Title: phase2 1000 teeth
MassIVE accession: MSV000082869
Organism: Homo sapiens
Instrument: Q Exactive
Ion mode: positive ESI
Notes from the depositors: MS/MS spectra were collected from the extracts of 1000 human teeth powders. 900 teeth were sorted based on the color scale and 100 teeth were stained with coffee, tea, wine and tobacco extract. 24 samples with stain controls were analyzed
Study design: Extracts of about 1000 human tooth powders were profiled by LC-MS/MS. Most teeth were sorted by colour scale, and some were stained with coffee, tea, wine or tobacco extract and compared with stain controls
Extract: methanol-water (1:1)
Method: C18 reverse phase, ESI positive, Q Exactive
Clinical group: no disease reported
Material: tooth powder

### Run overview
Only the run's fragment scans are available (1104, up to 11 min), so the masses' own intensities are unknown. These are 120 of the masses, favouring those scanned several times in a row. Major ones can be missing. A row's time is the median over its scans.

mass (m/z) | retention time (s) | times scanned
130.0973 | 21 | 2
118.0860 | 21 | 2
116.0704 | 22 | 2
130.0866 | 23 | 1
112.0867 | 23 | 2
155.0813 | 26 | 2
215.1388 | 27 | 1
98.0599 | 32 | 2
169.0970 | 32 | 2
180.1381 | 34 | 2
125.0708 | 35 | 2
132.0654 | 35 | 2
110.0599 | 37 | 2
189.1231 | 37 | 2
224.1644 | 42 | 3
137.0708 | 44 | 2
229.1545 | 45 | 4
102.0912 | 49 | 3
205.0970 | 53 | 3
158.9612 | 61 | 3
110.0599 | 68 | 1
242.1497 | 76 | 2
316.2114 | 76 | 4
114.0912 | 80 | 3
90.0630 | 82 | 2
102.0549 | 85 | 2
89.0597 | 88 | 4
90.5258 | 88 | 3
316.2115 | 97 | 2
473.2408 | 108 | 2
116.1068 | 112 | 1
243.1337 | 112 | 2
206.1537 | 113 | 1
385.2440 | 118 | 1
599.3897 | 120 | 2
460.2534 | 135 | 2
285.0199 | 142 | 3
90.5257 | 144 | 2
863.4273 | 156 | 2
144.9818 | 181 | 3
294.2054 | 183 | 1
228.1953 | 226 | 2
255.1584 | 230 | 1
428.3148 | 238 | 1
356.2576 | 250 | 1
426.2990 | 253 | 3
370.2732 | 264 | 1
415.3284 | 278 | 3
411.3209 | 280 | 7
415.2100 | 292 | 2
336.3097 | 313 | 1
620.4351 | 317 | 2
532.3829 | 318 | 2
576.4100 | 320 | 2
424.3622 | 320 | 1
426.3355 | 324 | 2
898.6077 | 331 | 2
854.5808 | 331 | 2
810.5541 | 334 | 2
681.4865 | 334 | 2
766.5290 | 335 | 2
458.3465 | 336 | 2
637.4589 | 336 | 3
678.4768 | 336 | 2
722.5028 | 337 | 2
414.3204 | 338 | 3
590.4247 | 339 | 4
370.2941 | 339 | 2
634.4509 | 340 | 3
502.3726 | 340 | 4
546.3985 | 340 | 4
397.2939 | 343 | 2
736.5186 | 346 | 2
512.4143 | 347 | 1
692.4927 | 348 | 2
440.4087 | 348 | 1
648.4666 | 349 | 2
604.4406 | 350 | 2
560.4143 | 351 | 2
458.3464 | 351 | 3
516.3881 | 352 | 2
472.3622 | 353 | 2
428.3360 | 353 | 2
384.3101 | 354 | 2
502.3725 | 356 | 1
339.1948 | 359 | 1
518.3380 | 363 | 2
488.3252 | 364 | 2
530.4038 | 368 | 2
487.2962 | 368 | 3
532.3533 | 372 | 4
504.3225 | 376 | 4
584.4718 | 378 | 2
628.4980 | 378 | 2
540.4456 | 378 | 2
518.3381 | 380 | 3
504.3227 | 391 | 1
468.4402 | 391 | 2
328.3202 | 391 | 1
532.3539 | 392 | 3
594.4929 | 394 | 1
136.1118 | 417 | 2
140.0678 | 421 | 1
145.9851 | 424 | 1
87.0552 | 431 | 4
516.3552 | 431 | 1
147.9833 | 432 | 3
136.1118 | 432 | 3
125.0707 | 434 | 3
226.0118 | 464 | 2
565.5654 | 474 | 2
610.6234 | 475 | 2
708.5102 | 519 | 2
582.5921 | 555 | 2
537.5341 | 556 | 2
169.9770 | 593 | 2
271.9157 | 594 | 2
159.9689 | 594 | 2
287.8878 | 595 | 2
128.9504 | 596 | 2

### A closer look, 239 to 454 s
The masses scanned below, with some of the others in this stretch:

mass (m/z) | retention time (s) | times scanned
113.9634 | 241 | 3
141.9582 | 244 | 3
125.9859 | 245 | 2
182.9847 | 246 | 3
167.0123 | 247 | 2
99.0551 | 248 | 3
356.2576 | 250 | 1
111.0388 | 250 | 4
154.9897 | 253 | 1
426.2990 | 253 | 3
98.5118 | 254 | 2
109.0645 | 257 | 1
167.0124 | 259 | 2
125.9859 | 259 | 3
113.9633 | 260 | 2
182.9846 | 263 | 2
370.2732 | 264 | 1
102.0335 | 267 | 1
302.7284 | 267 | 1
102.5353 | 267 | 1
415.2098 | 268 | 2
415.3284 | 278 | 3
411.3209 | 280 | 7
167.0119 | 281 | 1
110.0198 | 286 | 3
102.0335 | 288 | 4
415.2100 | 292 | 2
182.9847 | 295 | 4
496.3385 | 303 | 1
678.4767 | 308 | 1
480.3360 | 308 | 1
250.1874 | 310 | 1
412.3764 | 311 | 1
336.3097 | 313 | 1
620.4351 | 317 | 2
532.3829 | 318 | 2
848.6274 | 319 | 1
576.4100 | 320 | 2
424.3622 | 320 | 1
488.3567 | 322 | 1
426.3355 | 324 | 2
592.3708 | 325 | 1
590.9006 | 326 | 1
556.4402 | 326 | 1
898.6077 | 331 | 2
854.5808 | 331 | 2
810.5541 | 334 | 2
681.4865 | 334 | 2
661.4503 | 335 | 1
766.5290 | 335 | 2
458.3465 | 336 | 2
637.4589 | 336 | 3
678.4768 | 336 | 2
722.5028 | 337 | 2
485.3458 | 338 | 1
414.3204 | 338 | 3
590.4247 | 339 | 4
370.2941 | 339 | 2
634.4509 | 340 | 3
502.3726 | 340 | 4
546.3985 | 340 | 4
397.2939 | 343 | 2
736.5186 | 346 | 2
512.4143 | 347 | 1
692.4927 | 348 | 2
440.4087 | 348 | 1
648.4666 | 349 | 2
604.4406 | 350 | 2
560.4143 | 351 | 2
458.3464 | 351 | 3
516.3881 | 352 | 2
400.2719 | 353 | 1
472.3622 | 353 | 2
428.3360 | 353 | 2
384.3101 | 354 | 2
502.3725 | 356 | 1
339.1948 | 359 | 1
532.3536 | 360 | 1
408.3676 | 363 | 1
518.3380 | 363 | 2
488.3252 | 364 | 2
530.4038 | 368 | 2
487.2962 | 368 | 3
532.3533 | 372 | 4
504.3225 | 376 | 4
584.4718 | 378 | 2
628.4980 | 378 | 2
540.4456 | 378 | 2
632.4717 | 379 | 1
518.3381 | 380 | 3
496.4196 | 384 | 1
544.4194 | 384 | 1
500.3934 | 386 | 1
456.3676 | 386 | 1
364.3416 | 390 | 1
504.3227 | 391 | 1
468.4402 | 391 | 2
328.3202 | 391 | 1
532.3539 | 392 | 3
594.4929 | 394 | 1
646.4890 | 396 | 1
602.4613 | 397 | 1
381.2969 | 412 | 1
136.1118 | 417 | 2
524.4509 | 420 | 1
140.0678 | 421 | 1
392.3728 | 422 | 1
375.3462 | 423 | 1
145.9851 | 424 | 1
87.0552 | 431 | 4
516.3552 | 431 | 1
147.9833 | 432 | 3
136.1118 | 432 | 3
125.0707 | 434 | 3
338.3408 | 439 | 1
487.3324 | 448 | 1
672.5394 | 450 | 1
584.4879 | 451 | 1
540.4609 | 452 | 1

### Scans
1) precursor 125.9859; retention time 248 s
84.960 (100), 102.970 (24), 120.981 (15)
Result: Reads as calcium adduct ion (CaC3H4NO2+).

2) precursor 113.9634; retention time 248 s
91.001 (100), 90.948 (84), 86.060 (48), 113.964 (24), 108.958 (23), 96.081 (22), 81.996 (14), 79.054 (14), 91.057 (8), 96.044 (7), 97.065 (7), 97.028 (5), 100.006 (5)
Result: Not annotated.

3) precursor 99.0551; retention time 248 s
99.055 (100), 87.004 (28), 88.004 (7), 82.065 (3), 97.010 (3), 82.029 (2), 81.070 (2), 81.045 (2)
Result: C4H7N2O+; most likely C4H6N2O as [M+H]+. No structure assigned.

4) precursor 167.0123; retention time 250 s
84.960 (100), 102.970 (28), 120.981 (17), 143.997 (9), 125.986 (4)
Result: Likely inorganic or metal-containing ion.

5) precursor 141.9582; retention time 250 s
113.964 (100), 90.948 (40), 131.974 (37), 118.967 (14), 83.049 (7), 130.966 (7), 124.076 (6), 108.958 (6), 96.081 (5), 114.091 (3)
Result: Reads as iron adduct ion (FeC3H4NO2+).

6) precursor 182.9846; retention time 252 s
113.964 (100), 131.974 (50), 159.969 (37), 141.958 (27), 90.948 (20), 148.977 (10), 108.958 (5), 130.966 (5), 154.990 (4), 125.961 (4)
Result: Reads as iron adduct ion (FeC5H7N2O2+).

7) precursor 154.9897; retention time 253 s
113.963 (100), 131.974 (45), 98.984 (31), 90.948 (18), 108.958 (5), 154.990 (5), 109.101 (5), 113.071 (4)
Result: Likely inorganic or metal-containing ion.

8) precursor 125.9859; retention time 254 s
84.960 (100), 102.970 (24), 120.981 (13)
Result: Reads as calcium adduct ion (CaC3H4NO2+).

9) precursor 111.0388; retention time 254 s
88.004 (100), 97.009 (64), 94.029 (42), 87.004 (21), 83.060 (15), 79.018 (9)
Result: Unknown.

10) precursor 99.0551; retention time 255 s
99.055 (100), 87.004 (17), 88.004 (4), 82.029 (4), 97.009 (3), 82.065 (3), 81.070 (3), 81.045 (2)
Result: C4H7N2O+; most likely C4H6N2O as [M+H]+. No structure assigned.

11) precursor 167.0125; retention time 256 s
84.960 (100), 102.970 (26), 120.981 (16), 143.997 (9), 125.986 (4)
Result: Likely inorganic or metal-containing ion.

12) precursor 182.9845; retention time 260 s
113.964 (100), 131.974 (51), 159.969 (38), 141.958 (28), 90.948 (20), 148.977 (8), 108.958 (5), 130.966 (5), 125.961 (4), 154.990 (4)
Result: Reads as iron adduct ion (FeC5H7N2O2+).

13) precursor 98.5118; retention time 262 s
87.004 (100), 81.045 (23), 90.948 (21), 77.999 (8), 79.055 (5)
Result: No annotation.

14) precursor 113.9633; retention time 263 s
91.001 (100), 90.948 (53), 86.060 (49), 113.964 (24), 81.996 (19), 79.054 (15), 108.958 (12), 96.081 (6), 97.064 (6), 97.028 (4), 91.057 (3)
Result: Unassigned.

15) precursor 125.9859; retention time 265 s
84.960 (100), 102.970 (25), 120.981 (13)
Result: Reads as calcium adduct ion (CaC3H4NO2+).

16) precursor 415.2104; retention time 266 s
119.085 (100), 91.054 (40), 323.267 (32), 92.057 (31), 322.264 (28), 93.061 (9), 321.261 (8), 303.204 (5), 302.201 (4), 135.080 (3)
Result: [M+H]+ of C24H30O6; a weak lead is Dimethyldibenzylidene sorbitol, Cc1ccc(C2OC3COC(c4ccc(C)c(C)c4)OC3C(C(O)CO)O2)cc1C or something close to it.
Peak assignments:
- 119.085 = C9H11+
- 91.054 = C7H7+

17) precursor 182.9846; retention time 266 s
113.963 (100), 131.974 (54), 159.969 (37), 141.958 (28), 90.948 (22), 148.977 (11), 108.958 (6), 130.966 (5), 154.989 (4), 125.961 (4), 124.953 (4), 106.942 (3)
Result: Likely inorganic or metal-containing ion.

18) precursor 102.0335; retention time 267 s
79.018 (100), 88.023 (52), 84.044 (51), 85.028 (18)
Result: Unknown.

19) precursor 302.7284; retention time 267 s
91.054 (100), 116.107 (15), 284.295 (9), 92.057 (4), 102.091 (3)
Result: By mass alone: 91.054 C7H7+. Often a marker: 91.054 (benzyl or tropylium); isomers are possible.

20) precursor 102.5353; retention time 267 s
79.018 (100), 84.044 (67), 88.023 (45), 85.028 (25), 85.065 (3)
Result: No confident match or formula.

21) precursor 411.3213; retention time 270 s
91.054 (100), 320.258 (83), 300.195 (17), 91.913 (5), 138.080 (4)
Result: Losses from the precursor: C3H9NO2 to 320.258. By mass alone: 91.054 C7H7+. Often a marker: 91.054 (benzyl or tropylium); isomers are possible. Candidate ion formulas, none certain: C23H43N2O4+ 0.48.

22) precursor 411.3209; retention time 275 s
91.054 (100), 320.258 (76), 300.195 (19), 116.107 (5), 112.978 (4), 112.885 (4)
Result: Losses from the precursor: C3H9NO2 to 320.258. Candidate ion formulas, none certain: C23H43N2O4+ 0.76. Top candidate: [M+H]+ of C23H42N2O4. Under C23H43N2O4+: assigned product ions: 320.258 C20H34NO2+, 116.107 C6H14NO+, 91.054 C7H7+.

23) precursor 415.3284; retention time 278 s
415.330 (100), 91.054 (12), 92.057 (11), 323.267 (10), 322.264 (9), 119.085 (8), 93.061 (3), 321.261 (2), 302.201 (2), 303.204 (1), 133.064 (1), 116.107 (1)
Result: By mass alone: 119.085 C9H11+, 91.054 C7H7+. Often a marker: 91.054 (benzyl or tropylium); isomers are possible.

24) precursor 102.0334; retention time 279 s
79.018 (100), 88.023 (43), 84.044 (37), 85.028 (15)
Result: No confident match or formula.

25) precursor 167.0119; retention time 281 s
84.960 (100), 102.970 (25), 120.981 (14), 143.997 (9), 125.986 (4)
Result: Likely inorganic or metal-containing ion.

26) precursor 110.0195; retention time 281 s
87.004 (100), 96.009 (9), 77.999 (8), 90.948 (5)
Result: Likely inorganic or metal-containing ion.

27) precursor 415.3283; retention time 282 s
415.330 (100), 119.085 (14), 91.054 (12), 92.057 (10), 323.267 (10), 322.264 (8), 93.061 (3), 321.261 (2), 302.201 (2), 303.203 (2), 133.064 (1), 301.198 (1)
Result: By mass alone: 119.085 C9H11+, 91.054 C7H7+. Often a marker: 91.054 (benzyl or tropylium); isomers are possible.

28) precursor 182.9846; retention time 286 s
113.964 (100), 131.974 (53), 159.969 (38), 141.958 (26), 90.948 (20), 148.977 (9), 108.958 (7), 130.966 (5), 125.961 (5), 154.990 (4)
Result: Likely inorganic or metal-containing ion.

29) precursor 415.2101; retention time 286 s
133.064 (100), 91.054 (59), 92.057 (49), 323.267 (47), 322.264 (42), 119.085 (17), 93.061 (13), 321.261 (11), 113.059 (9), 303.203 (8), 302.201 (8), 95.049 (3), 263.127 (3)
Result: [M+H]+ of C24H30O6; a weak lead is Dimethyldibenzylidene sorbitol, Cc1ccc(C2OC3COC(c4ccc(C)c(C)c4)OC3C(C(O)CO)O2)cc1C or something close to it.
Candidates for C24H30O6 [M+H]+, with the chance of each:
- Dimethyldibenzylidene sorbitol, Cc1ccc(C2OC3COC(c4ccc(C)c(C)c4)OC3C(C(O)CO)O2)cc1C (24%)
- Cc1cc(C)cc(C2OC3COC(c4cc(C)cc(C)c4)OC3C(C(O)CO)O2)c1 (8%)
- CCc1ccc(C2OC3COC(c4ccc(CC)cc4)OC3C(C(O)CO)O2)cc1 (6%)
- Cc1ccc(C2OC3COC(c4ccc(C)cc4C)OC3C(C(O)CO)O2)c(C)c1 (5%)
- Cc1ccc(C2OCC(C(O)C(O)C3COC(c4ccc(C)c(C)c4)O3)O2)cc1C (5%)
- other (52%)
Peak assignments:
- 133.064 = C9H9O+
- 119.085 = C9H11+
- 113.059 = C6H9O2+
- 91.054 = C7H7+

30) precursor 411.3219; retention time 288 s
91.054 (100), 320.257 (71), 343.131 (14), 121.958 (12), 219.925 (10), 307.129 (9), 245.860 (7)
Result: Ion formula probably C23H43N2O4+. This scan alone may not settle the call.
Peak assignments:
- 320.257 = C20H34NO2+
- 91.054 = C7H7+

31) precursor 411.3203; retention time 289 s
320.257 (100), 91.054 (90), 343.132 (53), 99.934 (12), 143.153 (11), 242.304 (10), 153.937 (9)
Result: Ion formula probably C23H43N2O4+. This scan alone may not settle the call.
Peak assignments:
- 320.257 = C20H34NO2+
- 91.054 = C7H7+

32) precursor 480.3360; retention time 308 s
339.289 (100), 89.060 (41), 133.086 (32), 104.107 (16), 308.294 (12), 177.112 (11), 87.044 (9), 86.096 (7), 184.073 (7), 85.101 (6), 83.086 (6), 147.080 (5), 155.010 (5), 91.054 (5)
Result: By mass alone: 133.086 C6H13O3+, 104.107 C5H14NO+, 91.054 C7H7+, 89.060 C4H9O2+, 87.044 C4H7O2+, 86.096 C5H12N+, 85.101 C6H13+, 83.086 C6H11+. Often a marker: 133.086 (polyethylene glycol unit), 104.107 (choline), 89.060 (polyethylene glycol unit); isomers are possible.

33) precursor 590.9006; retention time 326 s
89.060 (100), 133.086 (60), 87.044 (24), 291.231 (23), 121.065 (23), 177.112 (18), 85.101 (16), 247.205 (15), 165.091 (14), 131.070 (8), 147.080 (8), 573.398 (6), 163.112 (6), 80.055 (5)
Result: By mass alone: 163.112 C11H15O+, 133.086 C6H13O3+, 131.070 C6H11O3+, 121.065 C8H9O+, 89.060 C4H9O2+, 87.044 C4H7O2+, 85.101 C6H13+. Often a marker: 133.086 (polyethylene glycol unit), 89.060 (polyethylene glycol unit); isomers are possible.

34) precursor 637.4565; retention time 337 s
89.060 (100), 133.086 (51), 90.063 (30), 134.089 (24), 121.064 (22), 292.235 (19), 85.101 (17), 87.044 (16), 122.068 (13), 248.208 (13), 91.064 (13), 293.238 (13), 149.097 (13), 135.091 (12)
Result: By mass alone: 149.097 C10H13O+, 133.086 C6H13O3+, 89.060 C4H9O2+, 87.044 C4H7O2+, 85.101 C6H13+. Often a marker: 133.086 (polyethylene glycol unit), 89.060 (polyethylene glycol unit); isomers are possible.

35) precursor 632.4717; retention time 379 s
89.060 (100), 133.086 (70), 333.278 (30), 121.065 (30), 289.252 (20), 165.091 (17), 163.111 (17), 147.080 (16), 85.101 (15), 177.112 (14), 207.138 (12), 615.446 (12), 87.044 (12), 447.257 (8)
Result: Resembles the [M+NH4]+ spectrum of Nonoxynol-9 (CCCCCCCCCc1ccc(OCCOCCOCCOCCOCCOCCOCCOCCOCCO)cc1, m/z 634.4525); the precursor differs by +CH2 -O. Ion C34H66NO9+, neutral C34H62O9. Treat the relationship as a lead only.
Peak assignments:
- 615.446 = C34H63O9+
- 333.278 = C22H37O2+
- 289.252 = C20H33O+
- 207.138 = C13H19O2+
- 165.091 = C10H13O2+
- 163.111 = C11H15O+
- 147.080 = C10H11O+
- 121.065 = C8H9O+
- 87.044 = C4H7O2+
- 85.101 = C6H13+

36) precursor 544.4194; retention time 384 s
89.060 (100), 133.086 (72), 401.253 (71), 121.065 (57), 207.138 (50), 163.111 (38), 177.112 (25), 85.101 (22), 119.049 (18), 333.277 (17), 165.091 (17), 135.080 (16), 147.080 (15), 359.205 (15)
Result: C30H58NO7+; most likely C30H54O7 as [M+NH4]+. No structure assigned. Likely class: Benzene and substituted derivatives.
Peak assignments:
- 401.253 = C21H37O7+
- 359.205 = C18H31O7+
- 207.138 = C13H19O2+
- 165.091 = C10H13O2+
- 163.111 = C11H15O+
- 147.080 = C10H11O+
- 135.080 = C9H11O+
- 121.065 = C8H9O+
- 119.049 = C8H7O+
- 85.101 = C6H13+

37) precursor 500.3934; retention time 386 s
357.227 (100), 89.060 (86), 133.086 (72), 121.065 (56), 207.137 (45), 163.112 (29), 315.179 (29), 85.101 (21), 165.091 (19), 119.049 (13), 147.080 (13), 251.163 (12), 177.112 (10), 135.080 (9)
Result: Composition C28H54NO6+; not identified further. Likely class: Benzene and substituted derivatives.
Peak assignments:
- 357.227 = C19H33O6+
- 315.179 = C16H27O6+
- 251.163 = C15H23O3+
- 207.137 = C13H19O2+
- 165.091 = C10H13O2+
- 163.112 = C11H15O+
- 147.080 = C10H11O+
- 135.080 = C9H11O+
- 121.065 = C8H9O+
- 119.049 = C8H7O+
- 85.101 = C6H13+

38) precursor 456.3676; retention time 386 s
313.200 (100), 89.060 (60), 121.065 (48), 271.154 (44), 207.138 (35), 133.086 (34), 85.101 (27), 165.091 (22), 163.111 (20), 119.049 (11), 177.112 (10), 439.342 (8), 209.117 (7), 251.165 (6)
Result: C26H50NO5+; most likely C26H46O5 as [M+NH4]+. No structure assigned.
Peak assignments:
- 439.342 = C26H47O5+
- 313.200 = C17H29O5+
- 271.154 = C14H23O5+
- 209.117 = C12H17O3+
- 207.138 = C13H19O2+
- 165.091 = C10H13O2+
- 163.111 = C11H15O+
- 121.065 = C8H9O+
- 119.049 = C8H7O+
- 85.101 = C6H13+

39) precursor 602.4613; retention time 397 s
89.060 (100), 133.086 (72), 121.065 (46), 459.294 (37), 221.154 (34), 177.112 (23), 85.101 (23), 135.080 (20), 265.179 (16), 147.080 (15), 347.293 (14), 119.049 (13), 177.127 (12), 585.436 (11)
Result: C33H64NO8+; most likely C33H60O8 as [M+NH4]+. No structure assigned. Likely class: Benzene and substituted derivatives.
Peak assignments:
- 585.436 = C33H61O8+
- 459.294 = C24H43O8+
- 265.179 = C16H25O3+
- 221.154 = C14H21O2+
- 177.127 = C12H17O+
- 147.080 = C10H11O+
- 135.080 = C9H11O+
- 121.065 = C8H9O+
- 119.049 = C8H7O+
- 85.101 = C6H13+

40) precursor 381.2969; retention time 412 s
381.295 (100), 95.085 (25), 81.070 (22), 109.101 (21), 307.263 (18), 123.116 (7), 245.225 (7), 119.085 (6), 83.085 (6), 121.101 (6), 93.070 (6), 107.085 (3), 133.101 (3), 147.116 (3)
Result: Ion formula probably C21H42NaO4+.
Peak assignments:
- 381.295 = precursor
- 307.263 = C20H35O2+
- 245.225 = C18H29+
- 147.116 = C11H15+
- 133.101 = C10H13+
- 123.116 = C9H15+
- 121.101 = C9H13+
- 119.085 = C9H11+
- 109.101 = C8H13+
- 107.085 = C8H11+
- 95.085 = C7H11+
- 93.070 = C7H9+
- 83.085 = C6H11+
- 81.070 = C6H9+

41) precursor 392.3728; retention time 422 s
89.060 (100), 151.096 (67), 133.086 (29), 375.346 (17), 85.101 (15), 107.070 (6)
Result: Likely 2-[2-(2-hexadecoxyethoxy)ethoxy]ethanol, CCCCCCCCCCCCCCCCOCCOCCOCCO or a close isomer (C22H46O4, [M+NH4]+). Likely class: Organooxygen compounds.
Peak assignments:
- 375.346 = C22H47O4+
- 151.096 = C6H15O4+
- 107.070 = C4H11O3+
- 85.101 = C6H13+

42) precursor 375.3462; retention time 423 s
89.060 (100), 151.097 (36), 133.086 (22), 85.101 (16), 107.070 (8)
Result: Comes out with scan 41, and together they fit one molecule, C22H46O4, as [M+NH4]+ there and [M+H]+ here. The ion is then C22H47O4+.
Peak assignments:
- 151.097 = C6H15O4+
- 107.070 = C4H11O3+
- 85.101 = C6H13+

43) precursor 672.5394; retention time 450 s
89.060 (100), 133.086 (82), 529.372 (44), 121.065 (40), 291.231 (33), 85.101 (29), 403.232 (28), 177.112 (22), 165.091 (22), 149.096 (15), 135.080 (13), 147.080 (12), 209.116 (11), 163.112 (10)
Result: Composition C38H74NO8+; not identified further.
Peak assignments:
- 529.372 = C29H53O8+
- 403.232 = C20H35O8+
- 291.231 = C19H31O2+
- 209.116 = C12H17O3+
- 165.091 = C10H13O2+
- 163.112 = C11H15O+
- 149.096 = C10H13O+
- 147.080 = C10H11O+
- 135.080 = C9H11O+
- 121.065 = C8H9O+
- 85.101 = C6H13+

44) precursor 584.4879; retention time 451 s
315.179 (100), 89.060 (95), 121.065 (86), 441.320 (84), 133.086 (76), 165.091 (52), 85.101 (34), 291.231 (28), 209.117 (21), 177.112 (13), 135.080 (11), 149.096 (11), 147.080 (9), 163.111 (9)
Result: C34H66NO6+; most likely C34H62O6 as [M+NH4]+. No structure assigned.
Peak assignments:
- 441.320 = C25H45O6+
- 315.179 = C16H27O6+
- 291.231 = C19H31O2+
- 209.117 = C12H17O3+
- 165.091 = C10H13O2+
- 163.111 = C11H15O+
- 149.096 = C10H13O+
- 147.080 = C10H11O+
- 135.080 = C9H11O+
- 121.065 = C8H9O+
- 85.101 = C6H13+

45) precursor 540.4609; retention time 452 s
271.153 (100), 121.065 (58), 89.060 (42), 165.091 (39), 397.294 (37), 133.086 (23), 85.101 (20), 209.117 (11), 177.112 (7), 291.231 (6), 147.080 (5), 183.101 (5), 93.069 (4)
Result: C32H62NO5+; most likely C32H58O5 as [M+NH4]+. No structure assigned.
Peak assignments:
- 397.294 = C23H41O5+
- 291.231 = C19H31O2+
- 271.153 = C14H23O5+
- 209.117 = C12H17O3+
- 183.101 = C10H15O3+
- 165.091 = C10H13O2+
- 147.080 = C10H11O+
- 121.065 = C8H9O+
- 85.101 = C6H13+

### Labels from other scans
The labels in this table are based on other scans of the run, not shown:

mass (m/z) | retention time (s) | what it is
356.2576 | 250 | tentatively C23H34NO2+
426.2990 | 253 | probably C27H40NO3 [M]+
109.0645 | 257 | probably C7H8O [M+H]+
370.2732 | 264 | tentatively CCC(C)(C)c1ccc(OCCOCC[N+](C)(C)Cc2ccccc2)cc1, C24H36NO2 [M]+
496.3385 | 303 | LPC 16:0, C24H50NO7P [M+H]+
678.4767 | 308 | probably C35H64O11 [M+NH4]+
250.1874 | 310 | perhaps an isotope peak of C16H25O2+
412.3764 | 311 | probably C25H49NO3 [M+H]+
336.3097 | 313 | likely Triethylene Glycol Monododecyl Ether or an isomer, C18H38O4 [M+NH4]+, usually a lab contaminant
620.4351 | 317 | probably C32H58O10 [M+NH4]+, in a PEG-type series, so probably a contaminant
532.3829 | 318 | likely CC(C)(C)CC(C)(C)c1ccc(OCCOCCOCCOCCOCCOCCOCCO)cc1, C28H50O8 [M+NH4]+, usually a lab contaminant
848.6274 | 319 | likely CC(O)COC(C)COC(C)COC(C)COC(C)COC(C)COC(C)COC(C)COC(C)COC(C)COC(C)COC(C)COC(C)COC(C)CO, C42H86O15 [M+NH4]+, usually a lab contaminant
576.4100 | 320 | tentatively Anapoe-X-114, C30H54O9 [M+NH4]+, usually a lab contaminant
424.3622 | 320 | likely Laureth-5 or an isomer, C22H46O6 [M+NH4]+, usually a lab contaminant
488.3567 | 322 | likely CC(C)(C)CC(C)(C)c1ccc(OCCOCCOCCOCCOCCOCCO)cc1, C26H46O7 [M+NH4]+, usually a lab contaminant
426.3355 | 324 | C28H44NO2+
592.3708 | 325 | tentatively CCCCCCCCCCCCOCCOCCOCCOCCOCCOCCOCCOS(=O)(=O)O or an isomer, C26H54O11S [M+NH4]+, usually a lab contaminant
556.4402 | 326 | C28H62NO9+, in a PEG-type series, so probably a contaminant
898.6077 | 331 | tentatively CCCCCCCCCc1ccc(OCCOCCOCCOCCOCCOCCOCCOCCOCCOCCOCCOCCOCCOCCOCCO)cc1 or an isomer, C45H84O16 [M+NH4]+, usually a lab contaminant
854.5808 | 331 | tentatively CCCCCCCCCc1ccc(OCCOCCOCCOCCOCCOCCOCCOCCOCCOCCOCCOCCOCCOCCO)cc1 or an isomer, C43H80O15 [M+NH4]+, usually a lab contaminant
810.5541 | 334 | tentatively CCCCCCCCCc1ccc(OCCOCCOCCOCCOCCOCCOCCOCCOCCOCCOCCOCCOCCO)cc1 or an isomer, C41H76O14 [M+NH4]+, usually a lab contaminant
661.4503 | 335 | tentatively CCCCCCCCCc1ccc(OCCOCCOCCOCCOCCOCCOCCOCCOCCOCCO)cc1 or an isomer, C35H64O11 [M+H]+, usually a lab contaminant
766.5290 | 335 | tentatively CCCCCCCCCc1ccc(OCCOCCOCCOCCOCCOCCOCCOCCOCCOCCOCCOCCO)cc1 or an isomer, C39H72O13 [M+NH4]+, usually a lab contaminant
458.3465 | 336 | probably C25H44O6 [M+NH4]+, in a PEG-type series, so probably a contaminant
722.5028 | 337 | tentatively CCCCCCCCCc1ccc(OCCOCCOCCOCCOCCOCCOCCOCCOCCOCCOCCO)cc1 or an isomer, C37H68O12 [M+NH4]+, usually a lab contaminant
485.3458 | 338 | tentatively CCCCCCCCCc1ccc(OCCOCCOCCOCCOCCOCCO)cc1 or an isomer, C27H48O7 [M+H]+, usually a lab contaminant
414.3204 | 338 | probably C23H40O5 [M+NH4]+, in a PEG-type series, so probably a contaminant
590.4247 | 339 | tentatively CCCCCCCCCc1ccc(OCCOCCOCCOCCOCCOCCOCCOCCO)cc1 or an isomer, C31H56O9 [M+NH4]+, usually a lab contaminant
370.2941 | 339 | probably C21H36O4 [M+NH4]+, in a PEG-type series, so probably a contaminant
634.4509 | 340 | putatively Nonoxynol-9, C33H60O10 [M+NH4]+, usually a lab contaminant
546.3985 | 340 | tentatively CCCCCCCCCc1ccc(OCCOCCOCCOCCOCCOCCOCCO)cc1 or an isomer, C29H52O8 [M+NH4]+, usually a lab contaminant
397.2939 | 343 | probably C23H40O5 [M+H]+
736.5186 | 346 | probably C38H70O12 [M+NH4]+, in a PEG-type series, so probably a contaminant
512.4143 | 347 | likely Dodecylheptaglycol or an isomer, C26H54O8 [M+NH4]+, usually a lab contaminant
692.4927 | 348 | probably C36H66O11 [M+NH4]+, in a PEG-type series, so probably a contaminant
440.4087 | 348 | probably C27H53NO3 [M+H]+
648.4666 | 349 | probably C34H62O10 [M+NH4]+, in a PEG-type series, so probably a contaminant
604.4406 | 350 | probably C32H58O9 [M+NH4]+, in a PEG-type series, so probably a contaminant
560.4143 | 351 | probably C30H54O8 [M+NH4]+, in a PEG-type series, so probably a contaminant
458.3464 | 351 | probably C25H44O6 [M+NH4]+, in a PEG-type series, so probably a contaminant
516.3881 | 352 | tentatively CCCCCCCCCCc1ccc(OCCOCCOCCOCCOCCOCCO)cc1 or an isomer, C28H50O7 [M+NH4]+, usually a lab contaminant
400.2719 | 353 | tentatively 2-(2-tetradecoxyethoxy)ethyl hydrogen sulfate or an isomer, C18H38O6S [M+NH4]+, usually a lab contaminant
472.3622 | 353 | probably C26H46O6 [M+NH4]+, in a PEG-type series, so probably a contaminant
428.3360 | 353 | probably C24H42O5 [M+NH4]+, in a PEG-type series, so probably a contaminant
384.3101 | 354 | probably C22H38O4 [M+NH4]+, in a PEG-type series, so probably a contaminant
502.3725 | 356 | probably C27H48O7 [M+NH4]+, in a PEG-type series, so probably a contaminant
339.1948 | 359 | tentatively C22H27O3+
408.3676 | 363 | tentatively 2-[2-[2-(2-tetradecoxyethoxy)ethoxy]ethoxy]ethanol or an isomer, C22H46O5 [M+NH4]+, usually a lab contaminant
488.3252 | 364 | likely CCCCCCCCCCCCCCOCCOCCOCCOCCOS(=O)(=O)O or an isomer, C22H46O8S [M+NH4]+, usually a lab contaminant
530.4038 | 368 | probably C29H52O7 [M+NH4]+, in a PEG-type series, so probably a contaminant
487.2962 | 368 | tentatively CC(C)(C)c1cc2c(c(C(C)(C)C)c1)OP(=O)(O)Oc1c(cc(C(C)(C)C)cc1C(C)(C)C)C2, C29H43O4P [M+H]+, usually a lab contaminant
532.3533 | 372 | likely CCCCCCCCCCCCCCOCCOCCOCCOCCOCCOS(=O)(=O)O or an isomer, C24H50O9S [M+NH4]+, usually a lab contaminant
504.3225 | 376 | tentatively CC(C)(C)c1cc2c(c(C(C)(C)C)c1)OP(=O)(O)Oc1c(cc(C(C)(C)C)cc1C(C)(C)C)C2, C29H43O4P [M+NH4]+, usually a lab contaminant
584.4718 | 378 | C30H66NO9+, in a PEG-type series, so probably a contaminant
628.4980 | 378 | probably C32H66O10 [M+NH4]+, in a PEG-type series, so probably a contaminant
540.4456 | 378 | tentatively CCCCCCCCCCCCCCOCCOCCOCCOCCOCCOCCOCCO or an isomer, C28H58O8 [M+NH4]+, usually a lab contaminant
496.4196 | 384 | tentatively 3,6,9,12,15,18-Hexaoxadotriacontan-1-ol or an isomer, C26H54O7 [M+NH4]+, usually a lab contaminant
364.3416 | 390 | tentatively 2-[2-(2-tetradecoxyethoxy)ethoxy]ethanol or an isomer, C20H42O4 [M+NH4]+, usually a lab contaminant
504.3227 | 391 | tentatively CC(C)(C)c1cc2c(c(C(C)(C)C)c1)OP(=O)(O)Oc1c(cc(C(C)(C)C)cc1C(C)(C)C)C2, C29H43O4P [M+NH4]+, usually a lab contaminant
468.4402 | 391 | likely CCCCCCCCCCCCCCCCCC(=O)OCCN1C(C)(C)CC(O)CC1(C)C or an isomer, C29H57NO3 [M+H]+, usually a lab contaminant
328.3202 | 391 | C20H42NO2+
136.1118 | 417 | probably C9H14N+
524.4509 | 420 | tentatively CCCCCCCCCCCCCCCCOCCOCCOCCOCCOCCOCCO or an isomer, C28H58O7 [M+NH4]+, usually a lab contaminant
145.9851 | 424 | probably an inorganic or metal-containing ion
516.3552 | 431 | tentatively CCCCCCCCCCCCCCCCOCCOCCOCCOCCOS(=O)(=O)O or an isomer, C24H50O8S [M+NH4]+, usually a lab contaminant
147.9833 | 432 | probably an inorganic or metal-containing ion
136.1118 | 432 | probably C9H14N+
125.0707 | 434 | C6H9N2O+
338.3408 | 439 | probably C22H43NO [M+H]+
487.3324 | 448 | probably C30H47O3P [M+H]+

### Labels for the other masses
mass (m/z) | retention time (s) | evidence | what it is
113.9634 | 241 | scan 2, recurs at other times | unassigned (perhaps background, or a peak's tail)
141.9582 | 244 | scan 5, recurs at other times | probably an iron adduct ion (perhaps background, or a peak's tail)
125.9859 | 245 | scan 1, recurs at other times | probably a calcium adduct ion (perhaps background, or a peak's tail)
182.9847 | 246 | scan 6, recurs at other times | probably an iron adduct ion (perhaps background, or a peak's tail)
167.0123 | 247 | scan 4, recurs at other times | probably an inorganic or metal-containing ion (perhaps background, or a peak's tail)
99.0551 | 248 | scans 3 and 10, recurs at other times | probably C4H6N2O [M+H]+ (perhaps background, or a peak's tail)
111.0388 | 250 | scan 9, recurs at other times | unassigned (perhaps background, or a peak's tail)
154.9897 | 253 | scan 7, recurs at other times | probably an inorganic or metal-containing ion (perhaps background, or a peak's tail)
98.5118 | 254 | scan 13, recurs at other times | unassigned (perhaps background, or a peak's tail)
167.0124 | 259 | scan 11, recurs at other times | probably an inorganic or metal-containing ion (perhaps background, or a peak's tail)
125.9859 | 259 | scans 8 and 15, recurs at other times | probably a calcium adduct ion (perhaps background, or a peak's tail)
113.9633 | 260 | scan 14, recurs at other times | unassigned (perhaps background, or a peak's tail)
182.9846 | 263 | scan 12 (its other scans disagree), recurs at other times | probably an iron adduct ion (perhaps background, or a peak's tail)
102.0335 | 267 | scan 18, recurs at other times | unassigned (perhaps background, or a peak's tail)
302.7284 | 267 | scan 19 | unassigned
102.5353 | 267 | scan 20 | unassigned
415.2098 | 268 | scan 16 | tentatively Dimethyldibenzylidene sorbitol or an isomer, C24H30O6 [M+H]+
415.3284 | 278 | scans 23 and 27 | unassigned
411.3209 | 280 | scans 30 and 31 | tentatively C23H43N2O4+
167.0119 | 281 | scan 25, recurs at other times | probably an inorganic or metal-containing ion (perhaps background, or a peak's tail)
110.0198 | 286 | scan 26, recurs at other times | probably an inorganic or metal-containing ion (perhaps background, or a peak's tail)
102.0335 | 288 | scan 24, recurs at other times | unassigned (perhaps background, or a peak's tail)
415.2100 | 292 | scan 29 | tentatively Dimethyldibenzylidene sorbitol or an isomer, C24H30O6 [M+H]+
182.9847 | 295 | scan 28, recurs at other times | probably an inorganic or metal-containing ion (perhaps background, or a peak's tail)
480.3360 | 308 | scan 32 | unassigned
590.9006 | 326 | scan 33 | unassigned
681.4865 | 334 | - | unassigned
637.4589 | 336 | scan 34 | unassigned
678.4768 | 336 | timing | probably [M+NH4]+ of the molecule that gives 661.4503 (C35H64O11), usually a lab contaminant
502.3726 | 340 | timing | probably [M+NH4]+ of the molecule that gives 485.3458 (tentatively CCCCCCCCCc1ccc(OCCOCCOCCOCCOCCOCCO)cc1 or an isomer), usually a lab contaminant
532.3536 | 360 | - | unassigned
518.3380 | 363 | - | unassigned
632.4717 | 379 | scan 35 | probably C34H62O9 [M+NH4]+, in a PEG-type series, so probably a contaminant
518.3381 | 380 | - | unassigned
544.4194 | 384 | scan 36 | probably C30H54O7 [M+NH4]+, in a PEG-type series, so probably a contaminant
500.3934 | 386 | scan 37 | C28H54NO6+, in a PEG-type series, so probably a contaminant
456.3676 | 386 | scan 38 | probably C26H46O5 [M+NH4]+, in a PEG-type series, so probably a contaminant
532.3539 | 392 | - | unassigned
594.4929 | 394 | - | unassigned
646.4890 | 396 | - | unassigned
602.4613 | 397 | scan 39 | probably C33H60O8 [M+NH4]+
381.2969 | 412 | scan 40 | tentatively C21H42NaO4+
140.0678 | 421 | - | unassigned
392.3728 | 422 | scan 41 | likely 2-[2-(2-hexadecoxyethoxy)ethoxy]ethanol or an isomer, C22H46O4 [M+NH4]+, usually a lab contaminant
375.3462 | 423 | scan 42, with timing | probably [M+H]+ of the molecule that gives 392.3728 (likely 2-[2-(2-hexadecoxyethoxy)ethoxy]ethanol or an isomer), usually a lab contaminant
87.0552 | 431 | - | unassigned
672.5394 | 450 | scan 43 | C38H74NO8+
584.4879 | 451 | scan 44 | probably C34H62O6 [M+NH4]+
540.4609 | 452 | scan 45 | probably C32H58O5 [M+NH4]+

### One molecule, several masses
- At 335 s, 2 masses probably come from one molecule, tentatively CCCCCCCCCc1ccc(OCCOCCOCCOCCOCCOCCOCCOCCOCCOCCO)cc1 or an isomer (C35H64O11), usually a lab contaminant: 661.4503 [M+H]+ and 678.4768 [M+NH4]+.
- At 338 s, 2 masses probably come from one molecule, tentatively CCCCCCCCCc1ccc(OCCOCCOCCOCCOCCOCCO)cc1 or an isomer (C27H48O7), usually a lab contaminant: 485.3458 [M+H]+ and 502.3726 [M+NH4]+.
- At 422 s, 2 masses probably come from one molecule, likely 2-[2-(2-hexadecoxyethoxy)ethoxy]ethanol or an isomer (C22H46O4), usually a lab contaminant: 392.3728 [M+NH4]+ and 375.3462 [M+H]+.